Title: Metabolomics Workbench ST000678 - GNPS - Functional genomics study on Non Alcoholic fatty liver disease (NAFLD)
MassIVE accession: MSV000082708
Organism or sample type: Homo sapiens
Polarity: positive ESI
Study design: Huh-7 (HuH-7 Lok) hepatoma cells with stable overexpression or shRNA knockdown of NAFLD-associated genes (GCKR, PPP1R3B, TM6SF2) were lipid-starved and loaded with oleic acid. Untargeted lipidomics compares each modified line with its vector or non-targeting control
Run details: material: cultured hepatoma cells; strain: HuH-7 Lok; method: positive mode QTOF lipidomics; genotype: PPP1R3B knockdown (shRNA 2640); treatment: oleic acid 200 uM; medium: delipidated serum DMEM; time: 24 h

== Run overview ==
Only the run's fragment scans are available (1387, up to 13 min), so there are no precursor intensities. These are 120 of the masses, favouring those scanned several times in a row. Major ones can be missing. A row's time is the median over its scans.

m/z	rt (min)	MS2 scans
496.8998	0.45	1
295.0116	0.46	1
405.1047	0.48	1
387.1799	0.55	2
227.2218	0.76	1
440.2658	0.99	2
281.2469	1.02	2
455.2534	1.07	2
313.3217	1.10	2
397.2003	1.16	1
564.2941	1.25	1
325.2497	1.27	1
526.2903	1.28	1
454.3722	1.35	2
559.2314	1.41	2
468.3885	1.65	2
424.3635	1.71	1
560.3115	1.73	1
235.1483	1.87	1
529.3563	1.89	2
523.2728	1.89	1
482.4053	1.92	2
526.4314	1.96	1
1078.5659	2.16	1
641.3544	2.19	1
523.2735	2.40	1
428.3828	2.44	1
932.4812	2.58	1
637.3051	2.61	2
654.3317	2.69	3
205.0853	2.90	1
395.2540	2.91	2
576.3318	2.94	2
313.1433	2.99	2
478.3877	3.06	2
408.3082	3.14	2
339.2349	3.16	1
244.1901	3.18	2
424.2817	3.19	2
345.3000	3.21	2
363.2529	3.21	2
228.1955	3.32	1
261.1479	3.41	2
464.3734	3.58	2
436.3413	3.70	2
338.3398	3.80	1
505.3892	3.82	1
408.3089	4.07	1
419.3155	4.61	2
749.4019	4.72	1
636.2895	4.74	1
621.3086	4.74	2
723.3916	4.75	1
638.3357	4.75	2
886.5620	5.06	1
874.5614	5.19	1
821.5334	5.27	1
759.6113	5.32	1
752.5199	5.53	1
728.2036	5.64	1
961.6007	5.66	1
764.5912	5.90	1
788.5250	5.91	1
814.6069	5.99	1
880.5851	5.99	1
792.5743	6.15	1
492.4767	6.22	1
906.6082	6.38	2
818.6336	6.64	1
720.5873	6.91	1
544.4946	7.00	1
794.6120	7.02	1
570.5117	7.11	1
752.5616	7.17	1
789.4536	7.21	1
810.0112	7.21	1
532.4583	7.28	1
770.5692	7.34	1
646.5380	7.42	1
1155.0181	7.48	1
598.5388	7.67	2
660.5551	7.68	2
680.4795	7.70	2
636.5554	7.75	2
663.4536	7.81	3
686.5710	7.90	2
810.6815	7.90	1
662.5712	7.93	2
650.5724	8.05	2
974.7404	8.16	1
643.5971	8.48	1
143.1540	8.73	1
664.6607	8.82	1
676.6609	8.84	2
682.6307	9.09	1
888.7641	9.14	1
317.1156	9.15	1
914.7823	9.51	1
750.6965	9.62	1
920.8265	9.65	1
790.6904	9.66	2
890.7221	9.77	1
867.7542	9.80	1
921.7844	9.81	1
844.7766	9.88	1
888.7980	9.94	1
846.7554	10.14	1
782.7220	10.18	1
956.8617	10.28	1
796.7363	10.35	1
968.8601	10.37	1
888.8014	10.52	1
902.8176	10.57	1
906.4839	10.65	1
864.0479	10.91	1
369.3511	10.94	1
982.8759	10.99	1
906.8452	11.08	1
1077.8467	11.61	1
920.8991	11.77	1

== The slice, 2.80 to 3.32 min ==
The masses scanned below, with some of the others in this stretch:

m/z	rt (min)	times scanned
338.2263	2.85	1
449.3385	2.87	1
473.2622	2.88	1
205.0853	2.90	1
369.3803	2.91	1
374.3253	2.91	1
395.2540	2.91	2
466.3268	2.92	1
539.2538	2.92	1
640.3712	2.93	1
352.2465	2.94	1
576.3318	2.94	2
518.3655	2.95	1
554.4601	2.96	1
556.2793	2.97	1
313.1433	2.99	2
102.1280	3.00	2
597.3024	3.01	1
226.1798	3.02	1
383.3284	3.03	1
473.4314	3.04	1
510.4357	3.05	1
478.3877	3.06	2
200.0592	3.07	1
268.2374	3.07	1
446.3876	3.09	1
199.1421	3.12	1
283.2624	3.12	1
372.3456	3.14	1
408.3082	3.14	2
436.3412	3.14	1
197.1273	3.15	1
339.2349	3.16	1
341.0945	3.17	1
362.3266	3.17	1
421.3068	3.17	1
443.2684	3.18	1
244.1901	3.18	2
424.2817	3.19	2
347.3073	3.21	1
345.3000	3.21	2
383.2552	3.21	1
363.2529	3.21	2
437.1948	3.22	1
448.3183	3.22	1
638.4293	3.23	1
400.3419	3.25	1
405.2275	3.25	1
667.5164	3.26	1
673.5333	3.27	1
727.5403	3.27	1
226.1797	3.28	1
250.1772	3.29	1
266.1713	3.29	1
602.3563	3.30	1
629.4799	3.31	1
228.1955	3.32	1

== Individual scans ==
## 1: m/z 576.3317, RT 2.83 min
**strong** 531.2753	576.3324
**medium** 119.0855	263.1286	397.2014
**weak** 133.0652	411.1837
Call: Mass differences fit C2H7N to 531.2753. Fragments with one fitting formula: 119.0855 C9H11+. No confident formula. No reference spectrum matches.

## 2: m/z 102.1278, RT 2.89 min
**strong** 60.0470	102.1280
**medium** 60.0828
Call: Ion formula probably C6H16N+.

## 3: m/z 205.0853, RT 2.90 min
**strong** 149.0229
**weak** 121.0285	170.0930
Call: [M+H-H2O]+ of C12H14O4; probably Monobutyl phthalate, CCCCOC(=O)c1ccccc1C(=O)O or a near isomer. Class: Benzene and substituted derivatives.
Structure candidates for C12H14O4 [M+H-H2O]+, most likely first:
0.40 Monobutyl phthalate, CCCCOC(=O)c1ccccc1C(=O)O
0.60 something else
Assigned peaks:
m/z 149.0229 C8H5O3+ (C4H8 lost)
m/z 121.0285 C7H5O2+ (C5H8O lost)

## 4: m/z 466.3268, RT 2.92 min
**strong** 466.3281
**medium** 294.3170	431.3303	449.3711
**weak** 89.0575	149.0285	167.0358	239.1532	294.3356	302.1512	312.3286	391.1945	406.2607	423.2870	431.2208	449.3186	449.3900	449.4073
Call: Ion formula C23H49NO6P+; adduct and structure open. A better scan would help confirm this.

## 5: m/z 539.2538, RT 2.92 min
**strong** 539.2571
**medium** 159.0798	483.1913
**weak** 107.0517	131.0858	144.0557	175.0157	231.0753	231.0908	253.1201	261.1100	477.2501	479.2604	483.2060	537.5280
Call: Mass differences fit C4H8 to 483.1913. Fragments with one fitting formula: 131.0858 C10H11+. No confident formula. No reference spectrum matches.

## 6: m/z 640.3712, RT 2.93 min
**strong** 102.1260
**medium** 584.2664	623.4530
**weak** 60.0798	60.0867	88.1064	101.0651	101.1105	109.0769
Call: Fragments with one fitting formula: 109.0769 C6H9N2+, 60.0798 C3H10N+. No confident formula. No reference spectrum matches.

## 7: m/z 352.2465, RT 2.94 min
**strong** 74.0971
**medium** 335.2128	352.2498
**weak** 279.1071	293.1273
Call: Fragments with one fitting formula: 74.0971 C4H12N+. Ranked ion formulas (unconfirmed): C20H34NO4+ 0.25. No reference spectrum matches.

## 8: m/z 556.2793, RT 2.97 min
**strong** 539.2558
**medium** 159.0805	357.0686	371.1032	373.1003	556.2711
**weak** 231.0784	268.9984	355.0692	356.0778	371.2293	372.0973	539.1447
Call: Ranked ion formulas (unconfirmed): C31H40F2N3O2S+ 0.15. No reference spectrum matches.

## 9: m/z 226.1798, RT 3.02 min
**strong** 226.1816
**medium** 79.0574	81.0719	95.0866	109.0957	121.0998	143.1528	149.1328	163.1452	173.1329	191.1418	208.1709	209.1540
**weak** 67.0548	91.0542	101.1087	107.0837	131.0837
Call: Mass differences fit NH3 to 209.1540, H2O + NH3 to 191.1418. Fragments with one fitting formula: 149.1328 C11H17+, 67.0548 C5H7+. No confident formula. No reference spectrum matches.

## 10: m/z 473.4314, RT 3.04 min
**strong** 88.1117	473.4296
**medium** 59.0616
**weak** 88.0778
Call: Fragments with one fitting formula: 88.1117 C5H14N+. Ranked ion formulas (unconfirmed): C27H57N2O4+ 0.27. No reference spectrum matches.

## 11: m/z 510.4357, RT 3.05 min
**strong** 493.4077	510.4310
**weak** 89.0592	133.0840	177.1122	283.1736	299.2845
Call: Mass differences fit NH3 to 493.4077. Fragments with one fitting formula: 89.0592 C4H9O2+. No confident formula. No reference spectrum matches.

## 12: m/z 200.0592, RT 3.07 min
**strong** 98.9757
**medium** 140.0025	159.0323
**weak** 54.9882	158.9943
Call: Probably not a sample metabolite as such: calcium adduct ion, CaC7H14NO3+.

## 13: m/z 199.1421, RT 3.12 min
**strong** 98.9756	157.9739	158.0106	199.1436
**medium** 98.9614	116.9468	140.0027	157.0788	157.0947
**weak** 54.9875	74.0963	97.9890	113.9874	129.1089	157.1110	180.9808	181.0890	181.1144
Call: Mass differences fit C3H6 to 157.0947. Fragments with one fitting formula: 74.0963 C4H12N+. No confident formula. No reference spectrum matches.

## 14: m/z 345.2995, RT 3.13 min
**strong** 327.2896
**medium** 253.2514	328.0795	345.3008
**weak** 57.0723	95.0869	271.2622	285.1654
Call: A weak lead: MG 17:0, C20H40O4, [M+H]+.
Assigned peaks:
m/z 345.3008 C20H41O4+ precursor
m/z 327.2896 C20H39O3+ (H2O lost)
m/z 271.2622 C17H35O2+ (C3H6O2 lost)
m/z 253.2514 C17H33O+ (C3H8O3 lost)

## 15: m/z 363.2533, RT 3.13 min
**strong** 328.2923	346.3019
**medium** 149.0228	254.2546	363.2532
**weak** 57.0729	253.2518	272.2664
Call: Ion formula probably C22H35O4+. Some main peaks are unassigned, so the spectrum may be mixed.

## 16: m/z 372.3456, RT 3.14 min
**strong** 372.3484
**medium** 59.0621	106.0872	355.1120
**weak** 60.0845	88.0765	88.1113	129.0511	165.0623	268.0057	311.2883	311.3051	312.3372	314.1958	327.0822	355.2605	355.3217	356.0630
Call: Ion formula probably C22H46NO3+. A better scan would help confirm this.

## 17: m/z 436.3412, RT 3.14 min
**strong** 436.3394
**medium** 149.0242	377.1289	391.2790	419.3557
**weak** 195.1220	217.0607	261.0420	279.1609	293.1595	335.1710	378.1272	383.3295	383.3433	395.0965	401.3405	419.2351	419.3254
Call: Ion formula C26H46NO4+; adduct and structure open. A better scan would help confirm this.

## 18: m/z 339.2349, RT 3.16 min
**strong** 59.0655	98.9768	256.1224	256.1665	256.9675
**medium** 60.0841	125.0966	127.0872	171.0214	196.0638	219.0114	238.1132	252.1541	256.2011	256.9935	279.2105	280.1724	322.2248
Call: Fragments with one fitting formula: 127.0872 C6H11N2O+, 125.0966 C8H13O+. No confident formula. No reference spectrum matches.

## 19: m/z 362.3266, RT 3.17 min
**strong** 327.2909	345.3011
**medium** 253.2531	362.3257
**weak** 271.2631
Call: Appears at about the same time as scan 14, and together they fit one molecule, C20H40O4, as [M+H]+ there and [M+NH4]+ here. Likely the lipid MG 17:0 (C20H40O4, [M+NH4]+).
Assigned peaks:
m/z 362.3257 C20H44NO4+ precursor
m/z 345.3011 C20H41O4+ (NH3 lost)
m/z 327.2909 C20H39O3+ (H2O + NH3 lost)
m/z 271.2631 C17H35O2+ (C3H9NO2 lost)
m/z 253.2531 C17H33O+

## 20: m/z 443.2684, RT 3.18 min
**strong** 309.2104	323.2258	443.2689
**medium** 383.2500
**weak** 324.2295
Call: Ranked ion formulas (unconfirmed): C21H39N4O4S+ 0.09. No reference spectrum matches.

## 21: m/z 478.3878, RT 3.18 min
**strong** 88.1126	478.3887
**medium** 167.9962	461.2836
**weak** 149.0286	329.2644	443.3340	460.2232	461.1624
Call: Ion formula C29H52NO4+; adduct and structure open. A better scan would help confirm this.
Assigned peaks:
m/z 478.3887 C29H52NO4+ precursor
m/z 88.1126 C5H14N+

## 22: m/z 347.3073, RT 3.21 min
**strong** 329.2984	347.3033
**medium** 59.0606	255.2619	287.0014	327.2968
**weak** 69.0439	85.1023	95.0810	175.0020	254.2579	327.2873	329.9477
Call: Fragments with one fitting formula: 69.0439 C3H5N2+, 59.0606 C2H7N2+. No confident formula. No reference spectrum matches.

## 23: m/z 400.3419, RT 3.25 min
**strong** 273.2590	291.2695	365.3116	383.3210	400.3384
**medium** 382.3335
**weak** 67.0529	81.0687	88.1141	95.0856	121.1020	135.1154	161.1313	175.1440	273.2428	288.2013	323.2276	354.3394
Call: Fragments with one fitting formula: 121.1020 C9H13+, 95.0856 C7H11+. No confident formula. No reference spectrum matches.

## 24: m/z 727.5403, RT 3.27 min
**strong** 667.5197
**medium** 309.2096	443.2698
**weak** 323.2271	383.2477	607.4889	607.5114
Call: Mass differences fit C2H4O2 to 667.5197. Ranked ion formulas (unconfirmed): C38H81O8P2+ 0.31. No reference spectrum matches.

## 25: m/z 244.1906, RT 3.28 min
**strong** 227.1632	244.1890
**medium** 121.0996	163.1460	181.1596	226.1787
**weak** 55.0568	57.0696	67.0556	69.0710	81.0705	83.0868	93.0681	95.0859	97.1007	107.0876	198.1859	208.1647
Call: Ion formula C13H26NO3+; adduct and structure open. A better scan would help confirm this.
Assigned peaks:
m/z 244.1890 C13H26NO3+ precursor
m/z 227.1632 C13H23O3+ (NH3 lost)
m/z 226.1787 C13H24NO2+ (H2O lost)
m/z 198.1859 C12H24NO+ (CH2O2 lost)
m/z 97.1007 C7H13+
m/z 95.0859 C7H11+
m/z 81.0705 C6H9+
m/z 57.0696 C4H9+

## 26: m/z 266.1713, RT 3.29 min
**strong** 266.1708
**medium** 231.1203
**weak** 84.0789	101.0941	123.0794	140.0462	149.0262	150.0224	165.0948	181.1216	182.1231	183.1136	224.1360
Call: Ion formula probably C13H25NNaO3+. This ion alone may not settle the call.

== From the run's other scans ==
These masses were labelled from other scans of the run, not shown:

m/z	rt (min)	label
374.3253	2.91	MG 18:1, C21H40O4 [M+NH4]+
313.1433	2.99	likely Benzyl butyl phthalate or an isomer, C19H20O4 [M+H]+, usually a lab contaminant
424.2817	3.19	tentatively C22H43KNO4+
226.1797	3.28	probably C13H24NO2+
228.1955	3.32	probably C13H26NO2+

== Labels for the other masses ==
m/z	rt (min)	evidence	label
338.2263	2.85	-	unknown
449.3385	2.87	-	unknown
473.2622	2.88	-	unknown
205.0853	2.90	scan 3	likely Monobutyl phthalate or an isomer, C12H14O4 [M+H-H2O]+, usually a lab contaminant
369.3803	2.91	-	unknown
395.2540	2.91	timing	probably [M+K]+ of the molecule that gives 374.3253 (MG 18:1)
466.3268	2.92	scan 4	probably C23H49NO6P+
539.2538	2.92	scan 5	unknown
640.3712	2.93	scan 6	unknown
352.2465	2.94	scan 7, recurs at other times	unknown (perhaps background, or a peak's tail)
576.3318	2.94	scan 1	unknown
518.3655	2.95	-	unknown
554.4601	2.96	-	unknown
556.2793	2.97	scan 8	unknown
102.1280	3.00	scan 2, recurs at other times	tentatively C6H16N+ (perhaps background, or a peak's tail)
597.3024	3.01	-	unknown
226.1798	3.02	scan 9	unknown
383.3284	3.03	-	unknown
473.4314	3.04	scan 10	unknown
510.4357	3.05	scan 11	unknown
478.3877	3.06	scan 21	probably C29H52NO4+
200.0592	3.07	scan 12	probably a calcium adduct ion
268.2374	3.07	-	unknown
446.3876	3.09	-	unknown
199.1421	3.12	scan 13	unknown
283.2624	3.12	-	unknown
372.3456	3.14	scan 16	tentatively C22H46NO3+
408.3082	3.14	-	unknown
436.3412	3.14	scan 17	probably C26H46NO4+
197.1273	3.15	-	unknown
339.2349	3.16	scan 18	unknown
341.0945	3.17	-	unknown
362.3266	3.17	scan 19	likely MG 17:0, C20H40O4 [M+NH4]+
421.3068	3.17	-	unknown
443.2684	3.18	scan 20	unknown
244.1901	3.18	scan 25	probably C13H26NO3+
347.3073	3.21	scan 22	unknown
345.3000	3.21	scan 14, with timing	probably [M+H]+ of the molecule that gives 362.3266 (likely MG 17:0)
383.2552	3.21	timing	probably [M+K]+ of the molecule that gives 362.3266 (likely MG 17:0)
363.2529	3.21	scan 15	tentatively C22H35O4+ (the spectrum may be mixed)
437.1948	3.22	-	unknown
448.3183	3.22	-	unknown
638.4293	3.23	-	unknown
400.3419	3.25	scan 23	unknown
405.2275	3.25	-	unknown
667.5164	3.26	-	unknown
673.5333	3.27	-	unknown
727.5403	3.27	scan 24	unknown
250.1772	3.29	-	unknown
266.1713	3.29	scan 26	tentatively C13H25NNaO3+
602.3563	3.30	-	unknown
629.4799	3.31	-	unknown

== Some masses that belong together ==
- At 2.91 min, 2 masses probably come from one molecule, MG 18:1 (C21H40O4): 374.3253 [M+NH4]+ and 395.2540 [M+K]+.
- At 3.17 min, 3 masses probably come from one molecule, likely MG 17:0 (C20H40O4): 362.3266 [M+NH4]+, 345.3000 [M+H]+ and 383.2552 [M+K]+.